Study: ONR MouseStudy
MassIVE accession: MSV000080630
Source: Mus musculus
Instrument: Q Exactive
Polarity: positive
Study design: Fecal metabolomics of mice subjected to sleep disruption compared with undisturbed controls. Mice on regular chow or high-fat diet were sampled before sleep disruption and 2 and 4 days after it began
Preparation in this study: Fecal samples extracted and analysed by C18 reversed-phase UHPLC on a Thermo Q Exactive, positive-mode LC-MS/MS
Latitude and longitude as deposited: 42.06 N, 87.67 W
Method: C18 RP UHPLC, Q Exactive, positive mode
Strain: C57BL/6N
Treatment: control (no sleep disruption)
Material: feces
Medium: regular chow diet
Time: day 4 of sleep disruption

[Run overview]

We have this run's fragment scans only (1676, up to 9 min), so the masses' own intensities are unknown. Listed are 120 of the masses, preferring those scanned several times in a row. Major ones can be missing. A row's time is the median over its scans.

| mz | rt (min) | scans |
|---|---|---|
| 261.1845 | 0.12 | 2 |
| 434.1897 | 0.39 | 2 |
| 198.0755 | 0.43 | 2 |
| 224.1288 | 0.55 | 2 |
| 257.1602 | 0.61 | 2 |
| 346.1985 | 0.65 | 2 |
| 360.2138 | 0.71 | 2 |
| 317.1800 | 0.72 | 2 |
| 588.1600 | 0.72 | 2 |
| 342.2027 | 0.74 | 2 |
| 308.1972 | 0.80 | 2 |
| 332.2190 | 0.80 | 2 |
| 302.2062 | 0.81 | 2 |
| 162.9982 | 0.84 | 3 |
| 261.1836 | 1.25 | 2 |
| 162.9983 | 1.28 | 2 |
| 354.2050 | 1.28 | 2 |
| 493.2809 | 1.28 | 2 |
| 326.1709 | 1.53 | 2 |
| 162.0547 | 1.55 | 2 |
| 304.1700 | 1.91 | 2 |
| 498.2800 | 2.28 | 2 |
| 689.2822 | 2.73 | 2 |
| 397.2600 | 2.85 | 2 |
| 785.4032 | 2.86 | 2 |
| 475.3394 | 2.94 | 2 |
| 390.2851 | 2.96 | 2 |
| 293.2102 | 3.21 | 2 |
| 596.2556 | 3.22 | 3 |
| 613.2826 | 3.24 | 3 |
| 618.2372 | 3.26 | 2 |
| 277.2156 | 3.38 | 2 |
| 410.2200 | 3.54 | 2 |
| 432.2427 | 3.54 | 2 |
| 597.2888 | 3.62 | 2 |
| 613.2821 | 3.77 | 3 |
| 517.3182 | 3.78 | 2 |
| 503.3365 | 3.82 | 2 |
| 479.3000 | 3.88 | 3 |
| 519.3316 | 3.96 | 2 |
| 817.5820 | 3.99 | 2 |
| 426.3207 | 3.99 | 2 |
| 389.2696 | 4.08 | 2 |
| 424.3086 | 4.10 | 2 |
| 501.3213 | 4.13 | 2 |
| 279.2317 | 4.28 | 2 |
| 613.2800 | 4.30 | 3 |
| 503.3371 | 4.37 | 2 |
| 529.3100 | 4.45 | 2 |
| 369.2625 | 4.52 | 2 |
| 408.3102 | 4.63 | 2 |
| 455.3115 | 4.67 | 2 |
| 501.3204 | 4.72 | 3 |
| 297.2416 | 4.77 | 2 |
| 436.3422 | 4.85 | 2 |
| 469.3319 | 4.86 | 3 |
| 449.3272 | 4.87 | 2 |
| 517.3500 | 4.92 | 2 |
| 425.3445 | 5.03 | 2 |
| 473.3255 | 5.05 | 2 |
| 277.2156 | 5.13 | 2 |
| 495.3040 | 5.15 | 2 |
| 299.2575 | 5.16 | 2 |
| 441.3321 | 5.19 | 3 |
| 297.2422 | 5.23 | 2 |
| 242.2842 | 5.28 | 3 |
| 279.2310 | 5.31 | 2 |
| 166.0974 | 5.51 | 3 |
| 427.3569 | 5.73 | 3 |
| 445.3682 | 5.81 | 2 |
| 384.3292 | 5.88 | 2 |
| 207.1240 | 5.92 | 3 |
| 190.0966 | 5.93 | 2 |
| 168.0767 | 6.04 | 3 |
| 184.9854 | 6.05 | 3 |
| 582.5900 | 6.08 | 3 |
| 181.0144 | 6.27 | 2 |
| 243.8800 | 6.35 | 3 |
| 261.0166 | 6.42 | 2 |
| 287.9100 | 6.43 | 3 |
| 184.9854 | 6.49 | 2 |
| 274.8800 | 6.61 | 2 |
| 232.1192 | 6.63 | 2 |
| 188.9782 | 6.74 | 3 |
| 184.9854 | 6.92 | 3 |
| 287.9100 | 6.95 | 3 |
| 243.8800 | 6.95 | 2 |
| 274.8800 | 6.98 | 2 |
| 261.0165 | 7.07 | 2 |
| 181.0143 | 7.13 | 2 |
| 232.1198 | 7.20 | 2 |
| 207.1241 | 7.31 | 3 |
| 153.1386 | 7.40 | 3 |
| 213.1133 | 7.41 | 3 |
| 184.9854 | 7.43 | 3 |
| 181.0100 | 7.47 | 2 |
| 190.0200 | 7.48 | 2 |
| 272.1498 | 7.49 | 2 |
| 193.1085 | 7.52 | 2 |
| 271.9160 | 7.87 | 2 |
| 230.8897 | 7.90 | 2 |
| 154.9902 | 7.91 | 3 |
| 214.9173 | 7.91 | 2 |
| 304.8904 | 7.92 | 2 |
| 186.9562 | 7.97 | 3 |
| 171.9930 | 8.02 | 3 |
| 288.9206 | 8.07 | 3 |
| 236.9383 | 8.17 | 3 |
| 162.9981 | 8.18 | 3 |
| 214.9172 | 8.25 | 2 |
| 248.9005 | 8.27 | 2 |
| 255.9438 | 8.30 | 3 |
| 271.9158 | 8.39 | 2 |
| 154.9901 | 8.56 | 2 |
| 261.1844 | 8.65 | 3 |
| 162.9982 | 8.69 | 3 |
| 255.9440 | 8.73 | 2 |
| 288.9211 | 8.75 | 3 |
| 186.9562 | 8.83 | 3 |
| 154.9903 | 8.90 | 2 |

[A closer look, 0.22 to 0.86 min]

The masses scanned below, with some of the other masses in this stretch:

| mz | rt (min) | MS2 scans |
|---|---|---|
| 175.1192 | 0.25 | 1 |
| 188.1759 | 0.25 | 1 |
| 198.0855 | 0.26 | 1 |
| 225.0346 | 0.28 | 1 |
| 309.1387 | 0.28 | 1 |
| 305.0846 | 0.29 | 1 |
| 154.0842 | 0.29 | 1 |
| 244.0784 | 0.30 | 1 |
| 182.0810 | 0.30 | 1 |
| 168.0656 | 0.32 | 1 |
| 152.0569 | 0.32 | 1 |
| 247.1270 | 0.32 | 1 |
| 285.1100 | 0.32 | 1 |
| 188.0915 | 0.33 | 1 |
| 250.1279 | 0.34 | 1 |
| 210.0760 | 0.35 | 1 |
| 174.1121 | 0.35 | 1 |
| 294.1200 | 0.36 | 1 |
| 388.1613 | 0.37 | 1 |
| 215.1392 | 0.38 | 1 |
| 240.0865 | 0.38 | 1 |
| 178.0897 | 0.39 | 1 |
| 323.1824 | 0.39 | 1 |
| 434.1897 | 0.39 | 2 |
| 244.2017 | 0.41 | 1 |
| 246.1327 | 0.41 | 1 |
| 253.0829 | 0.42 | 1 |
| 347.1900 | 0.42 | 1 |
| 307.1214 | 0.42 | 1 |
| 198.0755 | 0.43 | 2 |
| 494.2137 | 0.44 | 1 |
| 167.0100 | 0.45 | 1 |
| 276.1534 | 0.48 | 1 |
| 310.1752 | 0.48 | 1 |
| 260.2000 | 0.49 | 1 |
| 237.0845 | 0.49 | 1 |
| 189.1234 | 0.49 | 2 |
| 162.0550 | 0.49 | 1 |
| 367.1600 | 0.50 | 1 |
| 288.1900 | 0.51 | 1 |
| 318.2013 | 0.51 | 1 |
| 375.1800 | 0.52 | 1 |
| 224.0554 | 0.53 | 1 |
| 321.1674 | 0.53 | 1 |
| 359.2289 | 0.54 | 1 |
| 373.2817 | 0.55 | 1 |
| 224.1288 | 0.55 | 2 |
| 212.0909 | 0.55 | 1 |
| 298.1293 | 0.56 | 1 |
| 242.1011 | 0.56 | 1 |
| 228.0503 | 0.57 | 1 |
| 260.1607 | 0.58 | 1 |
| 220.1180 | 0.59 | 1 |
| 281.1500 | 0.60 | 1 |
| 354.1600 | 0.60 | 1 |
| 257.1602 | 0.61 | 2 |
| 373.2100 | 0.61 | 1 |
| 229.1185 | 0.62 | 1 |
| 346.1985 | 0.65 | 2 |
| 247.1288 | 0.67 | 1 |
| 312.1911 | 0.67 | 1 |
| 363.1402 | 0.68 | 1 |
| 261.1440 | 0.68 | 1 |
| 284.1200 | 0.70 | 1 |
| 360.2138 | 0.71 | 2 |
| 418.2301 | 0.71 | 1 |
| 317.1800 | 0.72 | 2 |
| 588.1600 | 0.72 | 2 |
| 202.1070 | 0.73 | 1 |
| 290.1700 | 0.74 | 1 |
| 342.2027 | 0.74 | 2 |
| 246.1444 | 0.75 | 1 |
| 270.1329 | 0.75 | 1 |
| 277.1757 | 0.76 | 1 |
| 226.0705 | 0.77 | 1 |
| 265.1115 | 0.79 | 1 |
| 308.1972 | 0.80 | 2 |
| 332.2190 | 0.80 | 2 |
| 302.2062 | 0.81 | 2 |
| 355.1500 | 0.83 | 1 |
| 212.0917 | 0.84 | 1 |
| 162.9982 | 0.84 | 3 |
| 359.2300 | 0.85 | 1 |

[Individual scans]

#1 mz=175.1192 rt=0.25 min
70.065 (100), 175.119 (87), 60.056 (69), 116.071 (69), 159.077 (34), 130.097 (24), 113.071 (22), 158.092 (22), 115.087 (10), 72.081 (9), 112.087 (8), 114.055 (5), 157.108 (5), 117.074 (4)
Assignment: [M+H]+, C6H14N4O2, OC(=O)C(N)CCCNC(=N)N, Arginine [level 2].
Assigned peaks: 70.065: C4H8N+ (C2H7N3O2 lost); 72.081: C4H10N+ (C2H5N3O2 lost); 112.087: C5H10N3+ (CH5NO2 lost); 113.071: C5H9N2O+ (CH6N2O lost); 115.087: C5H11N2O+ (CH4N2O lost); 116.071: C5H10NO2+ (CH5N3 lost); 130.097: C5H12N3O+ (CH3NO lost); 157.108: C6H13N4O+ (H2O lost); 158.092: C6H12N3O2+ (NH3 lost); 175.119: C6H15N4O2+ precursor

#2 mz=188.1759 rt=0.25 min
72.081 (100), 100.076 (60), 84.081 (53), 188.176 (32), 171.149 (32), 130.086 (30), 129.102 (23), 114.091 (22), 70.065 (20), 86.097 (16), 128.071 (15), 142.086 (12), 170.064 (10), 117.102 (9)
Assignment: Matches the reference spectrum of N1-Acetylspermidine. Formula C9H21N3O, ion [M+H]+, structure CC(=O)NCCCNCCCCN.
Assigned peaks: 70.065: C4H8N+ (C5H14N2O lost); 72.081: C4H10N+ (C5H12N2O lost); 84.081: C5H10N+ (C4H12N2O lost); 86.097: C5H12N+ (C4H10N2O lost); 100.076: C5H10NO+ (C4H12N2 lost); 114.091: C6H12NO+ (C3H10N2 lost); 117.102: C5H13N2O+ (C4H9N lost); 129.102: C6H13N2O+ (C3H9N lost); 171.149: C9H19N2O+ (NH3 lost); 188.176: C9H22N3O+ precursor

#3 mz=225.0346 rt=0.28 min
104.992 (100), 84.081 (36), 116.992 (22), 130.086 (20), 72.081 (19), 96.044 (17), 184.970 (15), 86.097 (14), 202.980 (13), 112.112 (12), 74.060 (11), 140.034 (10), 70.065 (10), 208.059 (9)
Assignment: By mass alone: 140.034 C6H6NO3+.

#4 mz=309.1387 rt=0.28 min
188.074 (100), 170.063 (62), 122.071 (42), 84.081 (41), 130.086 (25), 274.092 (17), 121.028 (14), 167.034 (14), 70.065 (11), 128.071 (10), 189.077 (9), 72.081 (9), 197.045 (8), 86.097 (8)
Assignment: [M]+ of C14H21N4O2S; best candidate, uncertain: Cc1ncc(C[n+]2c(CCO)sc(CCO)c2C)c(N)n1. Estimated probability 0.51.
Assigned peaks: 70.065: C4H8N+; 72.081: C4H10N+; 84.081: C5H10N+; 86.097: C5H12N+; 121.028: C7H5O2+ (C7H16N4S lost); 122.071: C6H8N3+ (C8H13NO2S lost); 128.071: C6H10NO2+ (C8H11N3S lost); 130.086: C6H12NO2+ (C8H9N3S lost); 170.063: C8H12NOS+ (C6H9N3O lost); 188.074: C8H14NO2S+ (C6H7N3 lost)
Possible structures for C14H21N4O2S [M]+ (probability): 0.51 Cc1ncc(C[n+]2c(CCO)sc(CCO)c2C)c(N)n1; 0.03 Cc1ncc(C[n+]2c(C(C)O)sc(CCO)c2C)c(N)n1; 0.46 something else

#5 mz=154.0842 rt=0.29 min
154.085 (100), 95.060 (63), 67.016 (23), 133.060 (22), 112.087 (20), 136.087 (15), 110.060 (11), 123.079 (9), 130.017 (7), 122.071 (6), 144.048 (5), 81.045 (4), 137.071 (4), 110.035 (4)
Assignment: Tentative composition C6H13NNaO2+. The call may need more than this one scan.

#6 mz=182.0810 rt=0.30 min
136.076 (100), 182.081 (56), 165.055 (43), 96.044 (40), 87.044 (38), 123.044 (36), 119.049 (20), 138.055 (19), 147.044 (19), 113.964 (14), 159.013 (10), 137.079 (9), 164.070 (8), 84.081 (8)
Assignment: C9H11NO3, [M+H]+: Tyrosine or an isomer (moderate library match). NC(Cc1ccc(O)cc1)C(=O)O.
Assigned peaks: 119.049: C8H7O+ (CH5NO2 lost); 123.044: C7H7O2+ (C2H5NO lost); 136.076: C8H10NO+ (CH2O2 lost); 147.044: C9H7O2+ (H2O + NH3 lost); 165.055: C9H9O3+ (NH3 lost); 182.081: C9H12NO3+ precursor

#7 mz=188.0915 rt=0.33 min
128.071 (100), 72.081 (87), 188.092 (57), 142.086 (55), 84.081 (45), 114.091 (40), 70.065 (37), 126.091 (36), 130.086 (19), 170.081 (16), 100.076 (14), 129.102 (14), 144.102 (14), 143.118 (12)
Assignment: Likely formula C8H13NO4 ([M+H]+, ion C8H14NO4+). Estimated probability 0.85.
Assigned peaks: 70.065: C4H8N+ (C4H6O4 lost); 72.081: C4H10N+ (C4H4O4 lost); 84.081: C5H10N+ (C3H4O4 lost); 100.076: C5H10NO+ (C3H4O3 lost); 114.091: C6H12NO+ (C2H2O3 lost); 126.091: C7H12NO+ (CH2O3 lost); 128.071: C6H10NO2+ (C2H4O2 lost); 130.086: C6H12NO2+ (C2H2O2 lost); 142.086: C7H12NO2+ (CH2O2 lost); 144.102: C7H14NO2+ (CO2 lost); 170.081: C8H12NO3+ (H2O lost); 188.092: C8H14NO4+ precursor

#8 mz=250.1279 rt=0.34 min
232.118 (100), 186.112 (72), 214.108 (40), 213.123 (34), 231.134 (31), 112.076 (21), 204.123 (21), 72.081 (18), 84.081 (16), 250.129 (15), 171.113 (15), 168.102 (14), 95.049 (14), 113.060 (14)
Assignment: Likely formula C10H19NO6 ([M+H]+, ion C10H20NO6+). Estimated probability 0.83.
Assigned peaks: 72.081: C4H10N+ (C6H10O6 lost); 84.081: C5H10N+ (C5H10O6 lost); 95.049: C6H7O+; 112.076: C6H10NO+ (C4H10O5 lost); 113.060: C6H9O2+ (C4H11NO4 lost); 168.102: C9H14NO2+; 186.112: C9H16NO3+ (CH2O2 + H2O lost); 204.123: C9H18NO4+ (CH2O2 lost); 214.108: C10H16NO4+ (2 H2O lost); 232.118: C10H18NO5+ (H2O lost); 250.129: C10H20NO6+ precursor

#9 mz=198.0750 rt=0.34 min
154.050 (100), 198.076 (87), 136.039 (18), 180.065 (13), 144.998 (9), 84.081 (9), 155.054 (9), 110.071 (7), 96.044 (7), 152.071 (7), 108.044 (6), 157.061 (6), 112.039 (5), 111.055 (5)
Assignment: The ion is C9H12NO4+. Estimated probability 0.97.
Assigned peaks: 84.081: C5H10N+ (C4H2O4 lost); 96.044: C5H6NO+ (C4H6O3 lost); 108.044: C6H6NO+ (C3H6O3 lost); 112.039: C5H6NO2+ (C4H6O2 lost); 136.039: C7H6NO2+ (C2H6O2 lost); 152.071: C8H10NO2+ (CH2O2 lost); 154.050: C7H8NO3+ (C2H4O lost); 180.065: C9H10NO3+ (H2O lost); 198.076: C9H12NO4+ precursor

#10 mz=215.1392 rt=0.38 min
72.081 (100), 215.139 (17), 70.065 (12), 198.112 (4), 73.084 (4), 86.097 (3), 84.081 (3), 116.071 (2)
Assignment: The ion is C10H19N2O3+. Estimated probability 1.00. Class: Carboxylic acids and derivatives.
Assigned peaks: 70.065: C4H8N+ (C6H11NO3 lost); 72.081: C4H10N+ (C6H9NO3 lost); 198.112: C10H16NO3+ (NH3 lost); 215.139: C10H19N2O3+ precursor

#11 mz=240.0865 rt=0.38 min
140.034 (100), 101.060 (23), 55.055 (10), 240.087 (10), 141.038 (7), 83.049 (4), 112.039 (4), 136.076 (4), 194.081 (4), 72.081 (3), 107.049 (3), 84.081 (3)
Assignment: Likely formula C11H13NO5 ([M+H]+, ion C11H14NO5+). Estimated probability 0.99.
Assigned peaks: 55.055: C4H7+ (C7H7NO5 lost); 83.049: C5H7O+ (C6H7NO4 lost); 101.060: C5H9O2+ (C6H5NO3 lost); 112.039: C5H6NO2+ (C6H8O3 lost); 140.034: C6H6NO3+ (C5H8O2 lost); 240.087: C11H14NO5+ precursor

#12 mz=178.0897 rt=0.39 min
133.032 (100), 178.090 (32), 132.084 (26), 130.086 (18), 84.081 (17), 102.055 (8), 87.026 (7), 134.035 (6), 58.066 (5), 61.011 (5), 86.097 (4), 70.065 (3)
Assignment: Likely formula C7H15NO2S ([M+H]+, ion C7H16NO2S+). Estimated probability 1.00.
Assigned peaks: 58.066: C3H8N+ (C4H8O2S lost); 61.011: C2H5S+ (C5H11NO2 lost); 84.081: C5H10N+ (C2H6O2S lost); 87.026: C4H7S+ (C3H9NO2 lost); 102.055: C4H8NO2+ (C3H8S lost); 130.086: C6H12NO2+ (CH4S lost); 132.084: C6H14NS+ (CH2O2 lost); 133.032: C5H9O2S+ (C2H7N lost); 178.090: C7H16NO2S+ precursor
Possible structures for C7H15NO2S [M+H]+ (probability): 0.35 2-(dimethylamino)-4-methylsulfanylbutanoic acid, CSCCC(C(=O)O)N(C)C; 0.06 2-(ethylamino)-4-methylsulfanylbutanoic acid, CCNC(CCSC)C(=O)O; 0.59 something else

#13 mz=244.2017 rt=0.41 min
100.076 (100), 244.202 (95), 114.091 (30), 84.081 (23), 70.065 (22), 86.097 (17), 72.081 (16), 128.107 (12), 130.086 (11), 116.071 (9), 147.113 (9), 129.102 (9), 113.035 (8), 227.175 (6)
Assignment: Likely formula C12H25N3O2 ([M+H]+, ion C12H26N3O2+). Estimated probability 0.93.
Assigned peaks: 70.065: C4H8N+ (C8H18N2O2 lost); 72.081: C4H10N+ (C8H16N2O2 lost); 84.081: C5H10N+ (C7H16N2O2 lost); 86.097: C5H12N+ (C7H14N2O2 lost); 100.076: C5H10NO+ (C7H16N2O lost); 113.035: C4H5N2O2+; 114.091: C6H12NO+ (C6H14N2O lost); 116.071: C5H10NO2+ (C7H16N2 lost); 128.107: C7H14NO+ (C5H12N2O lost); 129.102: C6H13N2O+ (C6H13NO lost); 130.086: C6H12NO2+ (C6H14N2 lost); 147.113: C6H15N2O2+ (C6H11N lost); 227.175: C12H23N2O2+ (NH3 lost); 244.202: C12H26N3O2+ precursor
Possible structures for C12H25N3O2 [M+H]+ (probability): 0.17 CCC(=O)NCCCCNCCCNC(C)=O (in silico); 0.83 something else

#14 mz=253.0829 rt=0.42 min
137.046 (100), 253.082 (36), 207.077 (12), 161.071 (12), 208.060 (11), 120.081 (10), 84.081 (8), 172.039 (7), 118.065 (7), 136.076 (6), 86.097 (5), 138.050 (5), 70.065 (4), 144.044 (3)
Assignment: Tentative composition C11H13N2O5+. This scan alone may not settle the call.

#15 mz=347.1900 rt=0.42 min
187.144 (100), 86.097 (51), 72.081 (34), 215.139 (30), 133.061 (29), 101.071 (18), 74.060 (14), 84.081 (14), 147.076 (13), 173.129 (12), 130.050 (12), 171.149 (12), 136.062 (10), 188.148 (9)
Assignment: Likely formula C14H26N4O6 ([M+H]+, ion C14H27N4O6+). Estimated probability 1.00.
Assigned peaks: 72.081: C4H10N+; 74.060: C3H8NO+; 84.081: C5H10N+; 86.097: C5H12N+; 101.071: C4H9N2O+; 130.050: C5H8NO3+; 133.061: C4H9N2O3+; 136.062: C4H10NO4+; 147.076: C5H11N2O3+; 171.149: C9H19N2O+ (C5H8N2O5 lost); 173.129: C8H17N2O2+ (C6H10N2O4 lost); 187.144: C9H19N2O2+ (C5H8N2O4 lost); 215.139: C10H19N2O3+ (C4H8N2O3 lost)

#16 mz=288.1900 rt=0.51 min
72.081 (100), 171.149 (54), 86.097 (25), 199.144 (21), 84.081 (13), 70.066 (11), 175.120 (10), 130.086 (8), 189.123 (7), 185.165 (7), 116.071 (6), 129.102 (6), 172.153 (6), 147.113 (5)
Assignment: Likely formula C13H25N3O4 ([M+H]+, ion C13H26N3O4+). Estimated probability 0.96.
Assigned peaks: 70.066: C4H8N+; 72.081: C4H10N+; 84.081: C5H10N+; 86.097: C5H12N+; 116.071: C5H10NO2+ (C8H16N2O2 lost); 129.102: C6H13N2O+ (C7H13NO3 lost); 130.086: C6H12NO2+ (C7H14N2O2 lost); 147.113: C6H15N2O2+ (C7H11NO2 lost); 171.149: C9H19N2O+ (C4H7NO3 lost); 185.165: C10H21N2O+ (C3H5NO3 lost); 189.123: C8H17N2O3+ (C5H9NO lost); 199.144: C10H19N2O2+ (C3H7NO2 lost)
Possible structures for C13H25N3O4 [M+H]+ (probability): 0.27 Val-Val-Ala, CC(NC(=O)C(NC(=O)C(N)C(C)C)C(C)C)C(=O)O; 0.07 Val-Ala-Val, CC(NC(=O)C(N)C(C)C)C(=O)NC(C(=O)O)C(C)C; 0.66 something else

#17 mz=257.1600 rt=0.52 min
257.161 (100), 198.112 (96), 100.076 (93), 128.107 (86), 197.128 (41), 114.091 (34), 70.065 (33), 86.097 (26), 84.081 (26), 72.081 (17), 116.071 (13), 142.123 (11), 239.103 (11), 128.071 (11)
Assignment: Likely formula C11H20N4O3 ([M+H]+, ion C11H21N4O3+). Estimated probability 0.96. Class: Carboxylic acids and derivatives.
Assigned peaks: 70.065: C4H8N+ (C7H13N3O3 lost); 72.081: C4H10N+ (C7H11N3O3 lost); 84.081: C5H10N+ (C6H11N3O3 lost); 86.097: C5H12N+ (C6H9N3O3 lost); 100.076: C5H10NO+ (C6H11N3O2 lost); 114.091: C6H12NO+ (C5H9N3O2 lost); 116.071: C5H10NO2+ (C6H11N3O lost); 128.071: C6H10NO2+ (C5H11N3O lost); 128.107: C7H14NO+ (C4H7N3O2 lost); 142.123: C8H16NO+ (C3H5N3O2 lost); 197.128: C10H17N2O2+ (CH4N2O lost); 198.112: C10H16NO3+ (CH5N3 lost); 257.161: C11H21N4O3+ precursor
Possible structures for C11H20N4O3 [M+H]+ (probability): 0.15 N=C(N)NCCCCC(=O)N1CCCC1C(=O)O (in silico); 0.85 something else

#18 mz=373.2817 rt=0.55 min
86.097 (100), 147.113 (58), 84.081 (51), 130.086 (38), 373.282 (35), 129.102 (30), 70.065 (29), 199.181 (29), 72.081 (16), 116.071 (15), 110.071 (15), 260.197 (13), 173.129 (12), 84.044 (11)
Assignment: isoleucylisoleucyllysine, C18H36N4O4, [M+H]+, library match (level 2). SMILES CCC(C)C(N)C(=O)NC(C(=O)NC(CCCCN)C(=O)O)C(C)CC Stereochemistry is not determined.
Assigned peaks: 70.065: C4H8N+; 72.081: C4H10N+; 84.044: C4H6NO+; 84.081: C5H10N+; 86.097: C5H12N+; 110.071: C5H8N3+; 116.071: C5H10NO2+; 129.102: C6H13N2O+; 130.086: C6H12NO2+; 147.113: C6H15N2O2+; 199.181: C11H23N2O+ (C7H14N2O3 lost); 260.197: C12H26N3O3+ (C6H11NO lost); 373.282: C18H37N4O4+ precursor

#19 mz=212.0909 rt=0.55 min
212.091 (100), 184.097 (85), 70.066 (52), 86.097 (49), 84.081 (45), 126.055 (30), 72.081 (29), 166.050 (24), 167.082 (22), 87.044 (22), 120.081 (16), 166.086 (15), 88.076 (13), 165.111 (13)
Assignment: The ion is C10H14NO4+. Estimated probability 1.00.
Assigned peaks: 70.066: C4H8N+ (C6H6O4 lost); 72.081: C4H10N+ (C6H4O4 lost); 84.081: C5H10N+ (C5H4O4 lost); 87.044: C4H7O2+ (C6H7NO2 lost); 88.076: C4H10NO+ (C6H4O3 lost); 120.081: C8H10N+ (C2H4O4 lost); 126.055: C6H8NO2+ (C4H6O2 lost); 166.050: C8H8NO3+ (C2H6O lost); 166.086: C9H12NO2+ (CH2O2 lost); 184.097: C9H14NO3+ (CO lost); 212.091: C10H14NO4+ precursor

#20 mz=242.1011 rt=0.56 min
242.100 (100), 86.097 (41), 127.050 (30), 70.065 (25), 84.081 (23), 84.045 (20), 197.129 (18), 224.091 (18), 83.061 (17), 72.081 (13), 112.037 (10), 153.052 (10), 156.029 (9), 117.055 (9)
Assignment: [M+Na]+ of C9H17NO5, probably pantothenic acid, CC(C)(CO)C(O)C(=O)NCCC(=O)O. Estimated probability 0.76.
Assigned peaks: 70.065: C4H8N+ (C5H9NaO5 lost); 72.081: C4H10N+ (C5H7NaO5 lost); 84.045: C4H6NO+ (C5H11NaO4 lost); 84.081: C5H10N+ (C4H7NaO5 lost); 86.097: C5H12N+ (C4H5NaO5 lost); 112.037: C3H7NNaO2+ (C6H10O3 lost); 117.055: C5H9O3+ (C4H8NNaO2 lost); 153.052: C6H10NaO3+ (C3H7NO2 lost); 224.091: C9H15NNaO4+ (H2O lost); 242.100: C9H17NNaO5+ precursor
Possible structures for C9H17NO5 [M+Na]+ (probability): 0.76 pantothenic acid, CC(C)(CO)C(O)C(=O)NCCC(=O)O; 0.24 something else

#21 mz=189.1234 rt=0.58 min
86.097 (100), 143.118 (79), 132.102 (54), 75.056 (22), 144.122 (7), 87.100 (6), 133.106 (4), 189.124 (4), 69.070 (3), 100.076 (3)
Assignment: Likely formula C8H16N2O3 ([M+H]+, ion C8H17N2O3+). Estimated probability 0.96. Class: Carboxylic acids and derivatives.
Assigned peaks: 75.056: C2H7N2O+ (C6H10O2 lost); 86.097: C5H12N+ (C3H5NO3 lost); 132.102: C6H14NO2+ (C2H3NO lost); 143.118: C7H15N2O+ (CH2O2 lost); 189.124: C8H17N2O3+ precursor
Possible structures for C8H16N2O3 [M+H]+ (probability): 0.15 Gly-Ile, CCC(C)C(NC(=O)CN)C(=O)O; 0.12 Gly-Leu, CC(C)CC(NC(=O)CN)C(=O)O; 0.73 something else

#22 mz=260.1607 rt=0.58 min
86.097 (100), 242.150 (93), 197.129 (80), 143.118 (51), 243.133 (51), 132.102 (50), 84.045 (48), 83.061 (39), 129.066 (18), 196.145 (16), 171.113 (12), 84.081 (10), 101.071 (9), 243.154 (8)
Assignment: Likely formula C11H21N3O4 ([M+H]+, ion C11H22N3O4+). Estimated probability 0.98. Class: Carboxylic acids and derivatives.
Assigned peaks: 83.061: C4H7N2+ (C7H15NO4 lost); 84.045: C4H6NO+ (C7H16N2O3 lost); 84.081: C5H10N+ (C6H12N2O4 lost); 86.097: C5H12N+ (C6H10N2O4 lost); 101.071: C4H9N2O+ (C7H13NO3 lost); 129.066: C5H9N2O2+ (C6H13NO2 lost); 132.102: C6H14NO2+ (C5H8N2O2 lost); 143.118: C7H15N2O+ (C4H7NO3 lost); 171.113: C8H15N2O2+ (C3H7NO2 lost); 196.145: C10H18N3O+ (CH2O2 + H2O lost); 197.129: C10H17N2O2+ (CH5NO2 lost); 242.150: C11H20N3O3+ (H2O lost); 243.133: C11H19N2O4+ (NH3 lost)
Possible structures for C11H21N3O4 [M+H]+ (probability): 0.10 Gln-Ile, CCC(C)C(NC(=O)C(N)CCC(N)=O)C(=O)O; 0.06 Gln-Leu, CC(C)CC(NC(=O)C(N)CCC(N)=O)C(=O)O; 0.84 something else

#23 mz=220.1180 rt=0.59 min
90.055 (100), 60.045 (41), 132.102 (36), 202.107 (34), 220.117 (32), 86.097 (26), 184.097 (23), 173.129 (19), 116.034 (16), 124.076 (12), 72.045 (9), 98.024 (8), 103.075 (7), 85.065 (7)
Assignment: Comes out with scan 20, and the two masses fit one molecule, C9H17NO5, as [M+Na]+ there and [M+H]+ here. [M+H]+ of C9H17NO5. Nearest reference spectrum pantothenic acid, CC(C)(CO)C(O)C(O)=NCCC(=O)O; the fit is partial, so an isomer is as likely.
Assigned peaks: 72.045: C3H6NO+ (C6H12O4 lost); 85.065: C5H9O+ (C4H9NO4 lost); 86.097: C5H12N+ (C4H6O5 lost); 90.055: C3H8NO2+ (C6H10O3 lost); 98.024: C4H4NO2+; 103.075: C5H11O2+ (C4H7NO3 lost); 116.034: C4H6NO3+ (C5H12O2 lost); 124.076: C7H10NO+; 184.097: C9H14NO3+ (2 H2O lost); 202.107: C9H16NO4+ (H2O lost); 220.117: C9H18NO5+ precursor

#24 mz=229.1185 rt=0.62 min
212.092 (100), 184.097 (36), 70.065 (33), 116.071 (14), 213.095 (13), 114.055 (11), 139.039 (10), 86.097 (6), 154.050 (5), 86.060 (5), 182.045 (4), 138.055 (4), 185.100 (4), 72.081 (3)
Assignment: Likely formula C10H16N2O4 ([M+H]+, ion C10H17N2O4+). Estimated probability 0.99.
Assigned peaks: 70.065: C4H8N+ (C6H9NO4 lost); 86.060: C4H8NO+ (C6H9NO3 lost); 86.097: C5H12N+ (C5H5NO4 lost); 114.055: C5H8NO2+ (C5H9NO2 lost); 116.071: C5H10NO2+ (C5H7NO2 lost); 139.039: C7H7O3+ (C3H10N2O lost); 154.050: C7H8NO3+ (C3H9NO lost); 184.097: C9H14NO3+ (CH3NO lost); 212.092: C10H14NO4+ (NH3 lost)
Possible structures for C10H16N2O4 [M+H]+ (probability): 0.22 NC(=O)CCCC(=O)N1CCCC1C(=O)O (in silico); 0.04 CC(CC(N)=O)C(=O)N1CCCC1C(=O)O; 0.74 something else

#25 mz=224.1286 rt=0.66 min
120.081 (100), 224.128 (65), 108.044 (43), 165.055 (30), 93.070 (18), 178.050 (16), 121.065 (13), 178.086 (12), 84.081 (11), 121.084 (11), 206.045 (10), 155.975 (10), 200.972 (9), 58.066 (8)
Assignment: The ion is C12H18NO3+. Estimated probability 1.00.
Assigned peaks: 58.066: C3H8N+ (C9H10O3 lost); 84.081: C5H10N+ (C7H8O3 lost); 93.070: C7H9+ (C5H9NO3 lost); 108.044: C6H6NO+ (C6H12O2 lost); 120.081: C8H10N+ (C4H8O3 lost); 121.065: C8H9O+ (C4H9NO2 lost); 165.055: C9H9O3+ (C3H9N lost); 178.086: C10H12NO2+ (C2H6O lost); 224.128: C12H18NO3+ precursor

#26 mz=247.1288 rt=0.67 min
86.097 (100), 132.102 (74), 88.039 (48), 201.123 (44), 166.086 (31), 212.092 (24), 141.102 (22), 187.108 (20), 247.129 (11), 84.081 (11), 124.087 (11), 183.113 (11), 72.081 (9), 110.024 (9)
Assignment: C10H18N2O5, seen as [M+H]+. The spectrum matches aspartylleucine, CC(C)CC(NC(=O)C(N)CC(=O)O)C(=O)O (MSI level 2). No standard was run, so an isomer is possible.
Assigned peaks: 72.081: C4H10N+ (C6H9NO5 lost); 84.081: C5H10N+ (C5H9NO5 lost); 86.097: C5H12N+ (C5H7NO5 lost); 88.039: C3H6NO2+ (C7H13NO3 lost); 110.024: C5H4NO2+; 132.102: C6H14NO2+ (C4H5NO3 lost); 141.102: C7H13N2O+ (C3H6O4 lost); 166.086: C9H12NO2+; 183.113: C9H15N2O2+ (CH2O2 + H2O lost); 187.108: C8H15N2O3+ (C2H4O2 lost); 201.123: C9H17N2O3+ (CH2O2 lost); 212.092: C10H14NO4+ (H2O + NH3 lost); 247.129: C10H19N2O5+ precursor

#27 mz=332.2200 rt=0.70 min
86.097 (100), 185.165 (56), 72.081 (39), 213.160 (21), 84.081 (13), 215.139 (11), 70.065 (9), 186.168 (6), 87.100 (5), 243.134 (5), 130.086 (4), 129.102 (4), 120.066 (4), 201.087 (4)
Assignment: Likely formula C15H29N3O5 ([M+H]+, ion C15H30N3O5+). Estimated probability 0.98.
Assigned peaks: 70.065: C4H8N+; 72.081: C4H10N+; 84.081: C5H10N+; 86.097: C5H12N+; 120.066: C4H10NO3+; 129.102: C6H13N2O+; 130.086: C6H12NO2+; 185.165: C10H21N2O+ (C5H9NO4 lost); 201.087: C8H13N2O4+ (C7H17NO lost); 213.160: C11H21N2O2+ (C4H9NO3 lost); 215.139: C10H19N2O3+ (C5H11NO2 lost); 243.134: C11H19N2O4+ (C4H11NO lost)
Possible structures for C15H29N3O5 [M+H]+ (probability): 0.09 Leu-Val-Thr, CC(C)CC(N)C(=O)NC(C(=O)NC(C(=O)O)C(C)O)C(C)C; 0.03 Ile-Val-Thr, CCC(C)C(N)C(=O)NC(C(=O)NC(C(=O)O)C(C)O)C(C)C; 0.88 something else

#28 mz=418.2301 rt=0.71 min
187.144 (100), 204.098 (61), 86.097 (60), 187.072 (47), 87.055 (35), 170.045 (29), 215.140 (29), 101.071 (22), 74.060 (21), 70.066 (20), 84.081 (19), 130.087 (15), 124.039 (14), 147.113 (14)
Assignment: Likely formula C17H31N5O7 ([M+H]+, ion C17H32N5O7+). Estimated probability 0.99.
Assigned peaks: 70.066: C4H8N+; 74.060: C3H8NO+; 84.081: C5H10N+; 86.097: C5H12N+; 87.055: C3H7N2O+; 101.071: C4H9N2O+; 124.039: C6H6NO2+; 130.087: C6H12NO2+; 147.113: C6H15N2O2+; 187.072: C7H11N2O4+; 187.144: C9H19N2O2+; 204.098: C7H14N3O4+; 215.140: C10H19N2O3+
Possible structures for C17H31N5O7 [M+H]+ (probability): 0.10 CC(C)CC(NC(=O)C(N)C(C)O)C(=O)NC(CC(N)=O)C(=O)NC(C)C(=O)O (in silico); 0.04 CCC(C)C(NC(=O)C(N)C(C)O)C(=O)NC(CC(N)=O)C(=O)NC(C)C(=O)O (in silico); 0.86 something else

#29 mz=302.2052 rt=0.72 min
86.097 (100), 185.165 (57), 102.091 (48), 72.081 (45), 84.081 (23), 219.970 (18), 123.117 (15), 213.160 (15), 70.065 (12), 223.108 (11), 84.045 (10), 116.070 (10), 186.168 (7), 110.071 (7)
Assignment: Likely formula C14H27N3O4 ([M+H]+, ion C14H28N3O4+). Estimated probability 0.96. Class: Polypeptides.
Assigned peaks: 70.065: C4H8N+; 72.081: C4H10N+; 84.045: C4H6NO+; 84.081: C5H10N+; 86.097: C5H12N+; 102.091: C5H12NO+; 110.071: C5H8N3+ (C9H20O4 lost); 116.070: C5H10NO2+ (C9H18N2O2 lost); 123.117: C9H15+ (C5H13N3O4 lost); 185.165: C10H21N2O+ (C4H7NO3 lost); 213.160: C11H21N2O2+ (C3H7NO2 lost)
Possible structures for C14H27N3O4 [M+H]+ (probability): 0.06 Ile-Val-Ala, CCC(C)C(N)C(=O)NC(C(=O)NC(C)C(=O)O)C(C)C; 0.04 Val-Ile-Ala, CCC(C)C(NC(=O)C(N)C(C)C)C(=O)NC(C)C(=O)O; 0.90 something else

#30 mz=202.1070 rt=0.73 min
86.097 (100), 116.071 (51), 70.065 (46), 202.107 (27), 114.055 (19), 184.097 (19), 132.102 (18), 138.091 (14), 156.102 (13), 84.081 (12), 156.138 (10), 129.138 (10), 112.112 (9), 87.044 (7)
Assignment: The ion is C9H16NO4+. Estimated probability 1.00. Class: Carboxylic acids and derivatives.
Assigned peaks: 70.065: C4H8N+ (C5H8O4 lost); 84.081: C5H10N+ (C4H6O4 lost); 86.097: C5H12N+ (C4H4O4 lost); 87.044: C4H7O2+ (C5H9NO2 lost); 112.112: C7H14N+ (C2H2O4 lost); 114.055: C5H8NO2+ (C4H8O2 lost); 116.071: C5H10NO2+ (C4H6O2 lost); 132.102: C6H14NO2+ (C3H2O2 lost); 138.091: C8H12NO+ (CH2O2 + H2O lost); 156.102: C8H14NO2+ (CH2O2 lost); 184.097: C9H14NO3+ (H2O lost); 202.107: C9H16NO4+ precursor

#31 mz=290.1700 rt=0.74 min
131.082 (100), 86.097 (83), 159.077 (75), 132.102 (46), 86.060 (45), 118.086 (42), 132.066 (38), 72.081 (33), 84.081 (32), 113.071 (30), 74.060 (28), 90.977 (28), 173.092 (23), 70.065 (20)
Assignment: Likely formula C12H23N3O5 ([M+H]+, ion C12H24N3O5+). Estimated probability 0.95.
Assigned peaks: 70.065: C4H8N+; 72.081: C4H10N+; 74.060: C3H8NO+; 84.081: C5H10N+; 86.060: C4H8NO+; 86.097: C5H12N+; 113.071: C5H9N2O+ (C7H15NO4 lost); 118.086: C5H12NO2+ (C7H12N2O3 lost); 131.082: C5H11N2O2+ (C7H13NO3 lost); 132.066: C5H10NO3+ (C7H14N2O2 lost); 132.102: C6H14NO2+ (C6H10N2O3 lost); 159.077: C6H11N2O3+ (C6H13NO2 lost); 173.092: C7H13N2O3+ (C5H11NO2 lost)
Possible structures for C12H23N3O5 [M+H]+ (probability): 0.14 Gly-Thr-Leu, CC(C)CC(NC(=O)C(NC(=O)CN)C(C)O)C(=O)O; 0.03 Gly-Thr-Ile, CCC(C)C(NC(=O)C(NC(=O)CN)C(C)O)C(=O)O; 0.83 something else

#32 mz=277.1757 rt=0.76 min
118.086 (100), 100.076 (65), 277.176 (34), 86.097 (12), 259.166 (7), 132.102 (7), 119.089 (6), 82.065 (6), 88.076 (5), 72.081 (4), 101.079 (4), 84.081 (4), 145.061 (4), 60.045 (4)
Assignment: Likely formula C12H24N2O5 ([M+H]+, ion C12H25N2O5+). Estimated probability 0.98. Class: Carboxylic acids and derivatives.
Assigned peaks: 72.081: C4H10N+; 82.065: C5H8N+ (C7H17NO5 lost); 84.081: C5H10N+ (C7H15NO5 lost); 86.097: C5H12N+ (C7H13NO5 lost); 88.076: C4H10NO+ (C8H15NO4 lost); 100.076: C5H10NO+ (C7H15NO4 lost); 118.086: C5H12NO2+ (C7H13NO3 lost); 132.102: C6H14NO2+ (C6H11NO3 lost); 259.166: C12H23N2O4+ (H2O lost); 277.176: C12H25N2O5+ precursor

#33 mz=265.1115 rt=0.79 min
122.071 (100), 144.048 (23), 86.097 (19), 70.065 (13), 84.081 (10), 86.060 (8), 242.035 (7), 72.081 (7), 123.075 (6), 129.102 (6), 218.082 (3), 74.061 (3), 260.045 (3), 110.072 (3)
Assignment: The ion is C12H17N4OS+. Estimated probability 1.00. Class: Diazines.
Assigned peaks: 70.065: C4H8N+ (C8H9N3OS lost); 72.081: C4H10N+ (C8H7N3OS lost); 84.081: C5H10N+ (C7H7N3OS lost); 86.060: C4H8NO+ (C8H9N3S lost); 86.097: C5H12N+ (C7H5N3OS lost); 122.071: C6H8N3+ (C6H9NOS lost); 129.102: C6H13N2O+ (C6H4N2S lost); 144.048: C6H10NOS+ (C6H7N3 lost)

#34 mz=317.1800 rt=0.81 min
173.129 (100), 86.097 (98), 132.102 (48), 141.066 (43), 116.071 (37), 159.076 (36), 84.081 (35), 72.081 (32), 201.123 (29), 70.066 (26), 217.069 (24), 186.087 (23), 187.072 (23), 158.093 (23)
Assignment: Likely formula C13H24N4O5 ([M+H]+, ion C13H25N4O5+). Estimated probability 0.97.
Assigned peaks: 70.066: C4H8N+; 72.081: C4H10N+; 84.081: C5H10N+; 86.097: C5H12N+; 116.071: C5H10NO2+; 132.102: C6H14NO2+ (C7H11N3O3 lost); 141.066: C6H9N2O2+ (C7H16N2O3 lost); 158.093: C6H12N3O2+ (C7H13NO3 lost); 159.076: C6H11N2O3+ (C7H14N2O2 lost); 173.129: C8H17N2O2+ (C5H8N2O3 lost); 186.087: C7H12N3O3+ (C6H13NO2 lost); 187.072: C7H11N2O4+ (C6H14N2O lost); 201.123: C9H17N2O3+ (C4H8N2O2 lost); 217.069: C7H11N3O5+•
Possible structures for C13H24N4O5 [M+H]+ (probability): 0.05 Gln-Gly-Leu, CC(C)CC(NC(=O)CNC(=O)C(N)CCC(N)=O)C(=O)O; 0.05 Gln-Gly-Ile, CCC(C)C(NC(=O)CNC(=O)C(N)CCC(N)=O)C(=O)O; 0.90 something else

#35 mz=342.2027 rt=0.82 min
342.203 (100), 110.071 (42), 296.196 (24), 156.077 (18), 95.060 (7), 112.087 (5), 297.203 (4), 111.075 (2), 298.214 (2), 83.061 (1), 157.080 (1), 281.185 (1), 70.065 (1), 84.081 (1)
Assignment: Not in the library, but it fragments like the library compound (CCCCCCCCC(=O)NC(Cc1c[nH]cn1)C(=O)O) offset by +46.0055 = +CH2O2. That gives C16H27N3O5 ([M+H]+). The link is tentative.
Assigned peaks: 70.065: C4H8N+; 83.061: C4H7N2+; 84.081: C5H10N+; 95.060: C5H7N2+; 110.071: C5H8N3+; 112.087: C5H10N3+; 156.077: C6H10N3O2+ (C10H18O3 lost); 281.185: C15H25N2O3+ (CH3NO2 lost); 296.196: C15H26N3O3+ (CH2O2 lost); 298.214: C15H28N3O3+ (CO2 lost); 342.203: C16H28N3O5+ precursor

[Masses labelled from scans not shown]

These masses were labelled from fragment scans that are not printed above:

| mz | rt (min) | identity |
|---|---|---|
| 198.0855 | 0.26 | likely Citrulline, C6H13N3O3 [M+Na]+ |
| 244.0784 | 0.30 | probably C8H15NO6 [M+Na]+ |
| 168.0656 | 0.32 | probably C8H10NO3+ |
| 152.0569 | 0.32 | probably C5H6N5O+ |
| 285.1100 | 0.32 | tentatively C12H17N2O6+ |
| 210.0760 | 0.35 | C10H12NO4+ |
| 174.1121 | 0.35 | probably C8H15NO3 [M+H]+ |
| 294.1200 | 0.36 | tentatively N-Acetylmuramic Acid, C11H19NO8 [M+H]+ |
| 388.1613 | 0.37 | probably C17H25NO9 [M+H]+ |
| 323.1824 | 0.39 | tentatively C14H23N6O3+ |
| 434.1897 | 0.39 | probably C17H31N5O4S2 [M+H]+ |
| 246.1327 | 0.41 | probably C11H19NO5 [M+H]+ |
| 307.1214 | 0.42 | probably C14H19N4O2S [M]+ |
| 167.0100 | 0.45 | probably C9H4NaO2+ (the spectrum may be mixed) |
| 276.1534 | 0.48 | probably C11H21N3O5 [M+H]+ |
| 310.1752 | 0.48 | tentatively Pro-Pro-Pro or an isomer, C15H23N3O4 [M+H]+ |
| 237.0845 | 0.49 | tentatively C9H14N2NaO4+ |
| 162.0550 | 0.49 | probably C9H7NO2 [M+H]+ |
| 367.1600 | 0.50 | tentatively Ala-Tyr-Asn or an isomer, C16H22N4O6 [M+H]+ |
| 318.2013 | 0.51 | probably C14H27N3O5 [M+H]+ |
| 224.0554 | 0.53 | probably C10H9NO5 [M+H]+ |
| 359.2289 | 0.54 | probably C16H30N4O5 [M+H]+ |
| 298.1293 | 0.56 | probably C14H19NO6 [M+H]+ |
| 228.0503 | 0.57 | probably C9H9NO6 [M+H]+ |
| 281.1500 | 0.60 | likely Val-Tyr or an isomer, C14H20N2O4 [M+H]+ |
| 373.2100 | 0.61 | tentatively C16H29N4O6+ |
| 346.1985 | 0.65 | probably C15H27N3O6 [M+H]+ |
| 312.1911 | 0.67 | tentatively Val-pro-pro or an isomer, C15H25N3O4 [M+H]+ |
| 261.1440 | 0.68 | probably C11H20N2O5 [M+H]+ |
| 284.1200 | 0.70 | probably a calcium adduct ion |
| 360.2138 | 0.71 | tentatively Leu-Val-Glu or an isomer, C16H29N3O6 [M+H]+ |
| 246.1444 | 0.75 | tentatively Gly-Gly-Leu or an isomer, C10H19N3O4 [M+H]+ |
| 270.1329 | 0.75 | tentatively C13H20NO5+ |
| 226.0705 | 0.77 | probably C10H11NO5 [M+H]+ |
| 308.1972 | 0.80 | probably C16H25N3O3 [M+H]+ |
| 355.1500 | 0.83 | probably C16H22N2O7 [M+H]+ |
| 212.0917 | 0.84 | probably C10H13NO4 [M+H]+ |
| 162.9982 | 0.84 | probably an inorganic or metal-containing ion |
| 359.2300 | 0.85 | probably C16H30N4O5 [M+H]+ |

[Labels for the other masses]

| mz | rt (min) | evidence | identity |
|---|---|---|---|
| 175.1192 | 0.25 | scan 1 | putatively Arginine, C6H14N4O2 [M+H]+ |
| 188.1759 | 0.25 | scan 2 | putatively N1-Acetylspermidine, C9H21N3O [M+H]+ |
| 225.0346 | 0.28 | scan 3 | unknown |
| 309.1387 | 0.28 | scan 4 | tentatively Cc1ncc(C[n+]2c(CCO)sc(CCO)c2C)c(N)n1, C14H21N4O2S [M]+ |
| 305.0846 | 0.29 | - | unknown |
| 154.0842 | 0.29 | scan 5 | tentatively C6H13NNaO2+ |
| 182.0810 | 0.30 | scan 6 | tentatively Tyrosine or an isomer, C9H11NO3 [M+H]+ |
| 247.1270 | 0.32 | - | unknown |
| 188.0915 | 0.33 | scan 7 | probably C8H13NO4 [M+H]+ |
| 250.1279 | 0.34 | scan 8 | probably C10H19NO6 [M+H]+ |
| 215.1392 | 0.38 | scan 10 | C10H19N2O3+ |
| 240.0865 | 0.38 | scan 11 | probably C11H13NO5 [M+H]+ |
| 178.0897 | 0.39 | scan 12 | probably C7H15NO2S [M+H]+ |
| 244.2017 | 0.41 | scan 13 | probably C12H25N3O2 [M+H]+ |
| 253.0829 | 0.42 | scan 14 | tentatively C11H13N2O5+ |
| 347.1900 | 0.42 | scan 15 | probably C14H26N4O6 [M+H]+ |
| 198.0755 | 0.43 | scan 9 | C9H12NO4+ |
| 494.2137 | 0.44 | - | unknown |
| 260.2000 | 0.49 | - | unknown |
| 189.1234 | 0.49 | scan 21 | probably C8H16N2O3 [M+H]+ |
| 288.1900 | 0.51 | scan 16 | probably C13H25N3O4 [M+H]+ |
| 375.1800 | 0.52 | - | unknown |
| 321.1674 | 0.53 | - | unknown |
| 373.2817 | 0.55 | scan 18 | putatively isoleucylisoleucyllysine or an isomer, C18H36N4O4 [M+H]+ |
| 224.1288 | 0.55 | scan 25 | C12H18NO3+ |
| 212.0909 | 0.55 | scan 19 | C10H14NO4+ |
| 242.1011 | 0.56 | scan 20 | likely pantothenic acid, C9H17NO5 [M+Na]+ |
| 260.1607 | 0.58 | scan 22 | probably C11H21N3O4 [M+H]+ |
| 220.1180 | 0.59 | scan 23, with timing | probably [M+H]+ of the molecule that gives 242.1011 (likely pantothenic acid) |
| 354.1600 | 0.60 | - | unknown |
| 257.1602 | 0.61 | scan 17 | probably C11H20N4O3 [M+H]+ |
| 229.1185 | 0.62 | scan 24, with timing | probably [M+H-H2O]+ of the molecule that gives 247.1288 (putatively aspartylleucine or an isomer) |
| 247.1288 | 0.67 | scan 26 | putatively aspartylleucine or an isomer, C10H18N2O5 [M+H]+ |
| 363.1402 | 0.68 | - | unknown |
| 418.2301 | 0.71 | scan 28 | probably C17H31N5O7 [M+H]+ |
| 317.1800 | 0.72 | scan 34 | probably C13H24N4O5 [M+H]+ |
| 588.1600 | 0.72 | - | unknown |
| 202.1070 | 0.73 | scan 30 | C9H16NO4+ |
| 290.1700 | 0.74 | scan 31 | probably C12H23N3O5 [M+H]+ |
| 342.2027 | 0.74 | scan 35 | probably C16H27N3O5 [M+H]+ |
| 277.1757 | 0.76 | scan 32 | probably C12H24N2O5 [M+H]+ |
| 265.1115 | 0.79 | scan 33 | C12H17N4OS+ |
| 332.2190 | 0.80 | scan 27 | probably C15H29N3O5 [M+H]+ |
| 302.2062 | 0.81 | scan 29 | probably C14H27N3O4 [M+H]+ |

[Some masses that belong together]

- At 0.56 min, 2 masses probably come from one molecule, likely pantothenic acid (C9H17NO5): 242.1011 [M+Na]+ and 220.1180 [M+H]+.
- At 0.67 min, 2 masses probably come from one molecule, putatively aspartylleucine or an isomer (C10H18N2O5): 247.1288 [M+H]+ and 229.1185 [M+H-H2O]+.